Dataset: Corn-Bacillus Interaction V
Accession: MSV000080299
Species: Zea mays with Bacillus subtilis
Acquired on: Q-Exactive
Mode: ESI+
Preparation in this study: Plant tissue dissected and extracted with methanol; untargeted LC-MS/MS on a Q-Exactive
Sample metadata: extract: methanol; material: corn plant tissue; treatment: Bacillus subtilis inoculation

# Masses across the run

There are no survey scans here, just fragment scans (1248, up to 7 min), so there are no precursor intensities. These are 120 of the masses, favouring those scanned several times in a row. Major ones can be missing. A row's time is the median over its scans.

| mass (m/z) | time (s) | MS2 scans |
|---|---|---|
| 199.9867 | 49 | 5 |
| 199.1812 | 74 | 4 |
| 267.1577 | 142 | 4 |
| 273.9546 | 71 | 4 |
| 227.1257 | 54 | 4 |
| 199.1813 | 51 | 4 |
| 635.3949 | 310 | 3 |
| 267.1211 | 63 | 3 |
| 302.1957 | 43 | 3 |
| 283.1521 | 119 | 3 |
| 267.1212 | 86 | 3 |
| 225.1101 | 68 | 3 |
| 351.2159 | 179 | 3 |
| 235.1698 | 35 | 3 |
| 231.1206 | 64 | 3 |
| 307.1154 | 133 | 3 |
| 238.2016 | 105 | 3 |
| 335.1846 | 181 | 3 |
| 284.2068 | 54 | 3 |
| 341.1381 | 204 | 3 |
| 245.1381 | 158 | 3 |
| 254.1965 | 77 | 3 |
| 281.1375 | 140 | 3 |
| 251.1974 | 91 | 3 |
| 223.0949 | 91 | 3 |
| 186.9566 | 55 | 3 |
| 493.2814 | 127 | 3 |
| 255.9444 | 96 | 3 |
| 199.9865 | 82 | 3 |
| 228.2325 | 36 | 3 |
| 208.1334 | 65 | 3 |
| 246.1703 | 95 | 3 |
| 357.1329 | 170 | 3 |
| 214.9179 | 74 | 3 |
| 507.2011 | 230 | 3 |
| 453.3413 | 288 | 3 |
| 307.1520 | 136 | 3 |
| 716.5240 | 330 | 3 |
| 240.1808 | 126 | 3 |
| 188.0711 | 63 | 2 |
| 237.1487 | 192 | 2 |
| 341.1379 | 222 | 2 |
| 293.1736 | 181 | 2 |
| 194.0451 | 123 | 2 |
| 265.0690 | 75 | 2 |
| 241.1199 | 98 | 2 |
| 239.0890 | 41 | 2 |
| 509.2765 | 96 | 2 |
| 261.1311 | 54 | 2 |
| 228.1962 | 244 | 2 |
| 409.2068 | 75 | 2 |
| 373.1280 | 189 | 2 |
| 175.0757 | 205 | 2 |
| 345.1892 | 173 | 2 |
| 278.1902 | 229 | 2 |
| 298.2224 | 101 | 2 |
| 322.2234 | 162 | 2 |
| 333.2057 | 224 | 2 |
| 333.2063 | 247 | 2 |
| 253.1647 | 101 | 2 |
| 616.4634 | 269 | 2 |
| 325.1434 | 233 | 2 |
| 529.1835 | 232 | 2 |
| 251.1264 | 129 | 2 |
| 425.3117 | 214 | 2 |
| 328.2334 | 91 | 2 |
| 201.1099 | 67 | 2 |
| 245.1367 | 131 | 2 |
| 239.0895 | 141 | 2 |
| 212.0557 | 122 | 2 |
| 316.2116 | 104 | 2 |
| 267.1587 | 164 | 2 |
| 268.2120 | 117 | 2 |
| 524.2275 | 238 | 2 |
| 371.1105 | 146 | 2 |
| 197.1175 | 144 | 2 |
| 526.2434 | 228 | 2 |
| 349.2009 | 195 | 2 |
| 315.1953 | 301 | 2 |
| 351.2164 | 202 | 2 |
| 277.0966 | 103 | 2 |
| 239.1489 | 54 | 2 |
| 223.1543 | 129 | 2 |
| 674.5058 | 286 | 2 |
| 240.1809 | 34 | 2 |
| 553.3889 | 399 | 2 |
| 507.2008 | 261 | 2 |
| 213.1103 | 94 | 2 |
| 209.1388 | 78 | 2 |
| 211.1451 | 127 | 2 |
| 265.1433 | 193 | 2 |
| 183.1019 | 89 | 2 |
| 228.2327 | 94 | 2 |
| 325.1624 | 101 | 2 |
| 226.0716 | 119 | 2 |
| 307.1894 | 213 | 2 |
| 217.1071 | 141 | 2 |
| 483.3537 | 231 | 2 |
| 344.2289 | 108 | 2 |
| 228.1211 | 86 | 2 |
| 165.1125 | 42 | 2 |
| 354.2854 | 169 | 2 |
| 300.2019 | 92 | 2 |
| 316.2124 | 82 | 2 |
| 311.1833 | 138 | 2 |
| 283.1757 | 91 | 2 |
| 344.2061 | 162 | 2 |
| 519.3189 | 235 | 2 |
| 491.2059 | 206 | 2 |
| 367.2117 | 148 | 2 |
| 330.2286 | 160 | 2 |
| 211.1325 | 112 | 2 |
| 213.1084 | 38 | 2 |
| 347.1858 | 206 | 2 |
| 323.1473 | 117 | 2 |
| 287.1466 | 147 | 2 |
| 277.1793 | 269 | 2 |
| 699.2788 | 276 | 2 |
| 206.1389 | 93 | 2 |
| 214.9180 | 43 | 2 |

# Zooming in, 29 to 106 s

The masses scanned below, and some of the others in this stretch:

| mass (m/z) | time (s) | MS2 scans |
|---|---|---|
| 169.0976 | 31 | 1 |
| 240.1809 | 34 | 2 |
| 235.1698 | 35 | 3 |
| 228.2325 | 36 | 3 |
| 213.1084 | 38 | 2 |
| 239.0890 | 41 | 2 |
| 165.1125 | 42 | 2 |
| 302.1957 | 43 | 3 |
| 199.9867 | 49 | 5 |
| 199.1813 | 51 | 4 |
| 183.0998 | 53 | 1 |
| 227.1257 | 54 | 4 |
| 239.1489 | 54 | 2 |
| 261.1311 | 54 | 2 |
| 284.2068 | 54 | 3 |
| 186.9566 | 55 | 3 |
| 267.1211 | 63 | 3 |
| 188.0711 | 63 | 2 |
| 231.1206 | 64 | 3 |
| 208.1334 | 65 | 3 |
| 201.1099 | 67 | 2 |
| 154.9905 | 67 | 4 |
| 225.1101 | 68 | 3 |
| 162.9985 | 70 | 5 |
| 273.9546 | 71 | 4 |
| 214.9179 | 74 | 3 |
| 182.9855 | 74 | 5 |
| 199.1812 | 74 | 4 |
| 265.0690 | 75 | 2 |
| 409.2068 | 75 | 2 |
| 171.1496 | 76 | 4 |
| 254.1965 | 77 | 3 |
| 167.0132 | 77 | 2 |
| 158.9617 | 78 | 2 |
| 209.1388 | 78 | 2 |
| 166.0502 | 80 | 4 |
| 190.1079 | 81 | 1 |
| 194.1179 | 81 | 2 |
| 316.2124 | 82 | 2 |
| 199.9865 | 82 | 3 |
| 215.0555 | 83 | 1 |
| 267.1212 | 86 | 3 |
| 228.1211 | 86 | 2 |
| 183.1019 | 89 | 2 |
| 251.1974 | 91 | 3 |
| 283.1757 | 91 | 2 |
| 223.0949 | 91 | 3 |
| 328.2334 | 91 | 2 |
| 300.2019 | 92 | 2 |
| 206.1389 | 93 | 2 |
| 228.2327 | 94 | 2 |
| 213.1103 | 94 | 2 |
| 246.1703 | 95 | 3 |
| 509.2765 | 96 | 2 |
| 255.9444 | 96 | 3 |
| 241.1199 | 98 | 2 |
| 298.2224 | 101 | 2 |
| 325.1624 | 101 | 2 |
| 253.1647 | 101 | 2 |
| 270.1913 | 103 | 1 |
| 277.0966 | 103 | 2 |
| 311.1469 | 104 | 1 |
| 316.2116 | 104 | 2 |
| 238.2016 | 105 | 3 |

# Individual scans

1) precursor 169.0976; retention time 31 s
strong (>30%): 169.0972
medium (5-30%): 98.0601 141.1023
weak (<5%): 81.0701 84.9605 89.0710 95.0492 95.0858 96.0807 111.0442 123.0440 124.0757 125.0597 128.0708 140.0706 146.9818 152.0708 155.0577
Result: Likely formula C8H12N2O2 ([M+H]+, ion C8H13N2O2+).
Possible structures for C8H12N2O2 [M+H]+ (probability):
Cyclo(-Ala-Pro), CC1N=C(O)C2CCCN2C1=O, p=0.44
3-methyl-6-propan-2-ylidenepiperazine-2,5-dione, CC(C)=C1NC(=O)C(C)NC1=O, p=0.04
not listed, p=0.52
Peaks:
m/z 81.0701 C6H9+ (C2H4N2O2 lost)
m/z 89.0710 C3H9N2O+ (C5H4O lost)
m/z 95.0492 C6H7O+ (C2H6N2O lost)
m/z 95.0858 C7H11+ (CH2N2O2 lost)
m/z 96.0807 C6H10N+ (C2H3NO2 lost)
m/z 98.0601 C5H8NO+ (C3H5NO lost)
m/z 111.0442 C6H7O2+ (C2H6N2 lost)
m/z 123.0440 C7H7O2+ (CH6N2 lost)
m/z 124.0757 C7H10NO+ (CH3NO lost)
m/z 125.0597 C7H9O2+ (CH4N2 lost)
m/z 128.0708 C6H10NO2+ (C2H3N lost)
m/z 140.0706 C7H10NO2+ (CH3N lost)
m/z 141.1023 C7H13N2O+ (CO lost)
m/z 152.0708 C8H10NO2+ (NH3 lost)
m/z 169.0972 precursor

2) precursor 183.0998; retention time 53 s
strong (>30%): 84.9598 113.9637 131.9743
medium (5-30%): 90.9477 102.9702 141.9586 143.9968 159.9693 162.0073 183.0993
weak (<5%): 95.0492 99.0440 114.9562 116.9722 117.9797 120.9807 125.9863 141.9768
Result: Likely inorganic or metal-containing ion.

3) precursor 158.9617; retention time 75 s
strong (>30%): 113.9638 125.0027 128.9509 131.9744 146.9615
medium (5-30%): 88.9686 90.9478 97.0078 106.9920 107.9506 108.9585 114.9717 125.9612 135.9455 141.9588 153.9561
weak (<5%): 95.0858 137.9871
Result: Likely salt cluster ion.

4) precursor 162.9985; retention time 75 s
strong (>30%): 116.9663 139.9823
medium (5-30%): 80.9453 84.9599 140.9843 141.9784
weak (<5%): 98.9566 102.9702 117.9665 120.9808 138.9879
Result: Likely inorganic or metal-containing ion.

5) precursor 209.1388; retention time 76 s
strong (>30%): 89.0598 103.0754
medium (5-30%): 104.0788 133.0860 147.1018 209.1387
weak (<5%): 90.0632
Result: [M+H]+ of C9H20O5, probably COCCOCCOCCOCCO.
Possible structures for C9H20O5 [M+H]+ (probability):
COCCOCCOCCOCCO, p=0.82
not listed, p=0.18
Peaks:
m/z 89.0598 C4H9O2+ (C5H12O3 lost)
m/z 103.0754 C5H11O2+ (piece *CCOCCOC)
m/z 133.0860 C6H13O3+ (C3H8O2 lost)
m/z 147.1018 C7H15O3+ (piece *CCOCCOCCOC)
m/z 209.1387 precursor

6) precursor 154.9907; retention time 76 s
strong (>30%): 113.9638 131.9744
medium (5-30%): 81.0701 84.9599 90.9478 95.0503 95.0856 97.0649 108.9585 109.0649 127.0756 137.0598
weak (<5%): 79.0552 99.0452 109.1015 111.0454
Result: Likely iron adduct ion: FeC4H7N2O+.

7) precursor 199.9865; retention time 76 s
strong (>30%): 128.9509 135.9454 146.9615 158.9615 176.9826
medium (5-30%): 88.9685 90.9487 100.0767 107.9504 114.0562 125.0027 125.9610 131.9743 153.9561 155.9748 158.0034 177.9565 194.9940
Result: Likely inorganic or metal-containing ion.

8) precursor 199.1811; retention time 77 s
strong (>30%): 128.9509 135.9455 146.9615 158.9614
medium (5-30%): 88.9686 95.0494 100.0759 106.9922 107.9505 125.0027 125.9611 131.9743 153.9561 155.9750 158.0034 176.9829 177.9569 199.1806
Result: Ion formula probably C11H23N2O+. The call may need more than this one scan. Much of the strong signal is not assigned to this ion.

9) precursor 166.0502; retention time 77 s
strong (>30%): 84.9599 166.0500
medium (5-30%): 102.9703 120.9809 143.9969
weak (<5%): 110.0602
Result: Likely calcium adduct ion: CaC2H12N3O3+.

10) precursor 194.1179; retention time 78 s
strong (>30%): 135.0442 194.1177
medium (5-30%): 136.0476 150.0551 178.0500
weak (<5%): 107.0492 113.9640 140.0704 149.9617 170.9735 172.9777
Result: Likely formula C11H15NO2 ([M+H]+, ion C11H16NO2+).
Peaks:
m/z 107.0492 C7H7O+ (C4H9NO lost)
m/z 135.0442 C8H7O2+ (C3H9N lost)
m/z 150.0551 C8H8NO2+ (C3H8 lost)
m/z 194.1177 precursor

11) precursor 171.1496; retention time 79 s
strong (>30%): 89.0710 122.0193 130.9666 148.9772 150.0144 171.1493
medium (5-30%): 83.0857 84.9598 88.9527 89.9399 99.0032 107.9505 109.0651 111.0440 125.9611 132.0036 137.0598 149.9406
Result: Ion formula probably C9H19N2O+. A better scan would help confirm this. Much of the strong signal is not assigned to this ion.

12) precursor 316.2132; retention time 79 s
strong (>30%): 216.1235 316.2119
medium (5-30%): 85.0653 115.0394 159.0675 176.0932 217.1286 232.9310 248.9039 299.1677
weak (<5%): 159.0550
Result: [M+H]+ of C16H29NO5; best candidate, uncertain: COC(=O)CCC(=O)OCCN1C(C)(C)CC(O)CC1(C)C.
Possible structures for C16H29NO5 [M+H]+ (probability):
COC(=O)CCC(=O)OCCN1C(C)(C)CC(O)CC1(C)C, p=0.62
C=C(CC(=O)OC)OOCCN1C(C)(C)CC(O)CC1(C)C, p=0.06
COC(=O)CCC(=O)OCCN1C(C)(C)CCC(O)C1(C)C, p=0.03
not listed, p=0.29
Peaks:
m/z 85.0653 C5H9O+
m/z 115.0394 C5H7O3+
m/z 159.0675 C10H9NO+•
m/z 216.1235 C10H18NO4+ (C6H12O lost)
m/z 316.2119 precursor

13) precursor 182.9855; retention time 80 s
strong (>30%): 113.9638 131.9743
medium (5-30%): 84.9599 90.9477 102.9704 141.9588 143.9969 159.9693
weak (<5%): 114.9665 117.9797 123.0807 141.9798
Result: Likely inorganic or metal-containing ion.

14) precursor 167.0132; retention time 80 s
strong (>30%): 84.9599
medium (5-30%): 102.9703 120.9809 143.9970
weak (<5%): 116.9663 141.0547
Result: Likely inorganic or metal-containing ion.

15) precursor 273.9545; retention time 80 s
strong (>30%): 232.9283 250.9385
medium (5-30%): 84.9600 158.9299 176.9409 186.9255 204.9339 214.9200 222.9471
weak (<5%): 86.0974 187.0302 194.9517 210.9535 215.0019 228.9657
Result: Likely inorganic or metal-containing ion.

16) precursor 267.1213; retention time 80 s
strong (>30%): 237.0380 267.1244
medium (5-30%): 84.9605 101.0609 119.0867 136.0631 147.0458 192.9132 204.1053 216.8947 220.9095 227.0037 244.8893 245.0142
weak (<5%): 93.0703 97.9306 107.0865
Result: By mass alone: 107.0865 C8H11+, 93.0703 C7H9+. No confident formula. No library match.

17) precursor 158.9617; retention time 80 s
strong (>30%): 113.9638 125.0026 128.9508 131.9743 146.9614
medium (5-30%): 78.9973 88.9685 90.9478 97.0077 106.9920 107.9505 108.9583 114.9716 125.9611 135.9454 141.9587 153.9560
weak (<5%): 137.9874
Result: Likely salt cluster ion.

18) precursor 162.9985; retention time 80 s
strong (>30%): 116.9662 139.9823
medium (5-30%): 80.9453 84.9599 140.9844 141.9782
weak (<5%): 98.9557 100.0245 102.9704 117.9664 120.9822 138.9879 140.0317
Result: Likely inorganic or metal-containing ion.

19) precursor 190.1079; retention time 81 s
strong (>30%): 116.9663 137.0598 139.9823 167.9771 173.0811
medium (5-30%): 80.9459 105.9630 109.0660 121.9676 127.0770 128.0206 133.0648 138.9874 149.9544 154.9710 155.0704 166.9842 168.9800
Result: Likely formula C8H12O4 ([M+NH4]+, ion C8H16NO4+). Much of the strong signal is not assigned to this ion.

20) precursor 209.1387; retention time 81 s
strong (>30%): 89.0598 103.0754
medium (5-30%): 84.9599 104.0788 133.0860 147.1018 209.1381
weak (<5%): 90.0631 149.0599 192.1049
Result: [M+H]+ of C9H20O5, probably COCCOCCOCCOCCO.
Possible structures for C9H20O5 [M+H]+ (probability):
COCCOCCOCCOCCO, p=0.82
not listed, p=0.18
Peaks:
m/z 89.0598 C4H9O2+ (C5H12O3 lost)
m/z 103.0754 C5H11O2+ (piece *CCOCCOC)
m/z 133.0860 C6H13O3+ (C3H8O2 lost)
m/z 147.1018 C7H15O3+ (piece *CCOCCOCCOC)
m/z 209.1381 precursor

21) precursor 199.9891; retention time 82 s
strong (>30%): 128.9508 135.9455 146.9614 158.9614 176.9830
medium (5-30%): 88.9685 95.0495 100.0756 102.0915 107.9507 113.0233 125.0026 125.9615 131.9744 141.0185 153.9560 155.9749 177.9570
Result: Likely inorganic or metal-containing ion.

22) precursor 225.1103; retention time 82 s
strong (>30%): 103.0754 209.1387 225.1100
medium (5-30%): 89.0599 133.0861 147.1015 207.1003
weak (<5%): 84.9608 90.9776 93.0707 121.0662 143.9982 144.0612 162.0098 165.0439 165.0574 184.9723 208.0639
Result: Ion formula probably C10H18NaO4+. A better scan would help confirm this.
Possible structures for C10H18O4 [M+Na]+ (probability):
Sebacic acid, O=C(O)CCCCCCCCC(=O)O, p=0.22
COC(=O)CCCCCCCC(=O)O, p=0.04
not listed, p=0.74
Peaks:
m/z 89.0599 C4H9O2+ (C6H9NaO2 lost)
m/z 93.0707 C7H9+
m/z 103.0754 C5H11O2+ (C5H7NaO2 lost)
m/z 133.0861 C6H13O3+ (C4H5NaO lost)
m/z 147.1015 C7H15O3+ (C3H3NaO lost)
m/z 207.1003 C10H16NaO3+ (H2O lost)
m/z 225.1100 precursor

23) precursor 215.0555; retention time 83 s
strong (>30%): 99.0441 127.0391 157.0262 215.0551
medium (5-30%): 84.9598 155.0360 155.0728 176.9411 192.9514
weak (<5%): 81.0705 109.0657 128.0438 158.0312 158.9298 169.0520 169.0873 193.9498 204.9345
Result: Likely formula C9H10O6 ([M+H]+, ion C9H11O6+).
Peaks:
m/z 99.0441 C5H7O2+ (C4H4O4 lost)
m/z 109.0657 C7H9O+ (C2H2O5 lost)
m/z 127.0391 C6H7O3+ (C3H4O3 lost)
m/z 215.0551 precursor

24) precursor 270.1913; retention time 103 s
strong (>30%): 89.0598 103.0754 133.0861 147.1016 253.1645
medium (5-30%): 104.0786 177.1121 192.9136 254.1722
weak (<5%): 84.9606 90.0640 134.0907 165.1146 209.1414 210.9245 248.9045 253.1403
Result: Best structure, with high confidence: 2,5,8,11,14-Pentaoxahexadecan-16-ol, COCCOCCOCCOCCOCCO (C11H24O6, [M+NH4]+).
Possible structures for C11H24O6 [M+NH4]+ (probability):
2,5,8,11,14-Pentaoxahexadecan-16-ol, COCCOCCOCCOCCOCCO, p=0.94
not listed, p=0.06
Peaks:
m/z 89.0598 C4H9O2+
m/z 103.0754 C5H11O2+ (piece *CCOCCOC)
m/z 133.0861 C6H13O3+
m/z 147.1016 C7H15O3+ (piece *CCOCCOCCOC)
m/z 177.1121 C8H17O4+
m/z 253.1645 C11H25O6+ (NH3 lost)

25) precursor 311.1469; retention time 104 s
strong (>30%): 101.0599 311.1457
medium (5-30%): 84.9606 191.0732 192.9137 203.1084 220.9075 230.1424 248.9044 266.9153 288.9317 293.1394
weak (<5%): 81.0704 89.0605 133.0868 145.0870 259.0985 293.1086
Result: By mass alone: 133.0868 C6H13O3+, 101.0599 C5H9O2+, 89.0605 C4H9O2+, 81.0704 C6H9+. Formula candidates: C11H23N2O8+ 0.10. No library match.

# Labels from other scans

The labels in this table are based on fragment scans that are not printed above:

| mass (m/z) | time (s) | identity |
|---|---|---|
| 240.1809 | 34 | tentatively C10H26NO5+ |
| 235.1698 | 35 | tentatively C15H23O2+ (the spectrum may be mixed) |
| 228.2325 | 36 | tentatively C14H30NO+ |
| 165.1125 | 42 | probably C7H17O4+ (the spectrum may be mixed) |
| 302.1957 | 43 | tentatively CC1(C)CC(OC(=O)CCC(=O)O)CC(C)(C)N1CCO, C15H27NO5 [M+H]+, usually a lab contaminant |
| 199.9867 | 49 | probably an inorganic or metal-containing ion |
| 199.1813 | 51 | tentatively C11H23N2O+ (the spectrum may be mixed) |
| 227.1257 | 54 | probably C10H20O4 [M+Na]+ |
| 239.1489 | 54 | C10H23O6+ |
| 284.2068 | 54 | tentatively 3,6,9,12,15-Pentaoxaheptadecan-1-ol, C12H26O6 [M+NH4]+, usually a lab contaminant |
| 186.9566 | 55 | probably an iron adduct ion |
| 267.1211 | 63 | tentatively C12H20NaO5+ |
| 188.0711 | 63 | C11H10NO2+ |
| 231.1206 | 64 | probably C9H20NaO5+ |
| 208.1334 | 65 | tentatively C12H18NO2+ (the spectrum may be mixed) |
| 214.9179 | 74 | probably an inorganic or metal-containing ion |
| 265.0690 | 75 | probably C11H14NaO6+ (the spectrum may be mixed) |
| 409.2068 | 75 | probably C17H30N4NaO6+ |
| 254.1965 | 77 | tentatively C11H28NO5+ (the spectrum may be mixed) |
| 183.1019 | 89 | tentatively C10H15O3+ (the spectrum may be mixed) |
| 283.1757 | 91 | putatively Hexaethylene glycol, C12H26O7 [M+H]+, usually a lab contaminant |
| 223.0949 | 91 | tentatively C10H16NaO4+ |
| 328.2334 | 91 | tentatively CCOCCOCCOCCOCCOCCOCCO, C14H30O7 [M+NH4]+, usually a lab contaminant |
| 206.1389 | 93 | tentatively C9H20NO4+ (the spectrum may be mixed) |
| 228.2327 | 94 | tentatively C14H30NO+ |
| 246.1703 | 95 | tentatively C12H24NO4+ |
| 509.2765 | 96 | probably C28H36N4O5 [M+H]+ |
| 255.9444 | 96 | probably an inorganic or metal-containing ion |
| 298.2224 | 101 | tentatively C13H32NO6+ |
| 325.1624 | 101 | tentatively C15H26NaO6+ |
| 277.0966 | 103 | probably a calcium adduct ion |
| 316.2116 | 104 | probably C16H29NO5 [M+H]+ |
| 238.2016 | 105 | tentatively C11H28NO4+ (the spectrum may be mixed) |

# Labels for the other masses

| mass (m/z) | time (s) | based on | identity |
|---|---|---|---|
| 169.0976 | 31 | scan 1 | probably C8H12N2O2 [M+H]+ |
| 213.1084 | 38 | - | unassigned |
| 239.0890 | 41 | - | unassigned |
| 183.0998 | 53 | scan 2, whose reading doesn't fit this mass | unassigned |
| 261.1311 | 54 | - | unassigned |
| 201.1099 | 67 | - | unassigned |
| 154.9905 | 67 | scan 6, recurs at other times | probably an iron adduct ion (perhaps background, or a peak's tail) |
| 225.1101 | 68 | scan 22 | tentatively C10H18NaO4+ |
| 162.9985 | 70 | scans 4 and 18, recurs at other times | probably an inorganic or metal-containing ion (perhaps background, or a peak's tail) |
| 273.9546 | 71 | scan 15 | probably an inorganic or metal-containing ion |
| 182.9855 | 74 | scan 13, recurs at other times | probably an inorganic or metal-containing ion (perhaps background, or a peak's tail) |
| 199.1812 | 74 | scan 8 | tentatively C11H23N2O+ (the spectrum may be mixed) |
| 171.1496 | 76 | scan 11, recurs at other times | tentatively C9H19N2O+ (the spectrum may be mixed) (perhaps background, or a peak's tail) |
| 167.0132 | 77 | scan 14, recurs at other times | probably an inorganic or metal-containing ion (perhaps background, or a peak's tail) |
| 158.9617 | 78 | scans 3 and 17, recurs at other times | probably a salt cluster ion (perhaps background, or a peak's tail) |
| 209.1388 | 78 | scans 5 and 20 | likely COCCOCCOCCOCCO, C9H20O5 [M+H]+, usually a lab contaminant |
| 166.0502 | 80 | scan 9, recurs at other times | probably a calcium adduct ion (perhaps background, or a peak's tail) |
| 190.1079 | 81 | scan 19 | probably C8H12O4 [M+NH4]+ (the spectrum may be mixed) |
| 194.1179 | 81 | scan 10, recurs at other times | probably C11H15NO2 [M+H]+ (perhaps background, or a peak's tail) |
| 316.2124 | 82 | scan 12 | tentatively COC(=O)CCC(=O)OCCN1C(C)(C)CC(O)CC1(C)C, C16H29NO5 [M+H]+, usually a lab contaminant |
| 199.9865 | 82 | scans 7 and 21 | probably an inorganic or metal-containing ion |
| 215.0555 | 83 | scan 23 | probably C9H10O6 [M+H]+ |
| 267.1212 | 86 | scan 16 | unassigned |
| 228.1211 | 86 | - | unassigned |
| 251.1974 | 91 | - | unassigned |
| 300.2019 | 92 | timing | probably [M+NH4]+ of the molecule that gives 283.1757 (putatively Hexaethylene glycol), usually a lab contaminant |
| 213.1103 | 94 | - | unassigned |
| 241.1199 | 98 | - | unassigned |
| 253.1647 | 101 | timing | probably [M+H]+ of the molecule that gives 270.1913 (2,5,8,11,14-Pentaoxahexadecan-16-ol), usually a lab contaminant |
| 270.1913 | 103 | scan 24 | 2,5,8,11,14-Pentaoxahexadecan-16-ol, C11H24O6 [M+NH4]+, usually a lab contaminant |
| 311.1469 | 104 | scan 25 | unassigned |

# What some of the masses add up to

- At 91 s, 2 masses probably come from one molecule, putatively Hexaethylene glycol (C12H26O7), usually a lab contaminant: 283.1757 [M+H]+ and 300.2019 [M+NH4]+.
- At 103 s, 2 masses probably come from one molecule, 2,5,8,11,14-Pentaoxahexadecan-16-ol (C11H24O6), usually a lab contaminant: 270.1913 [M+NH4]+ and 253.1647 [M+H]+.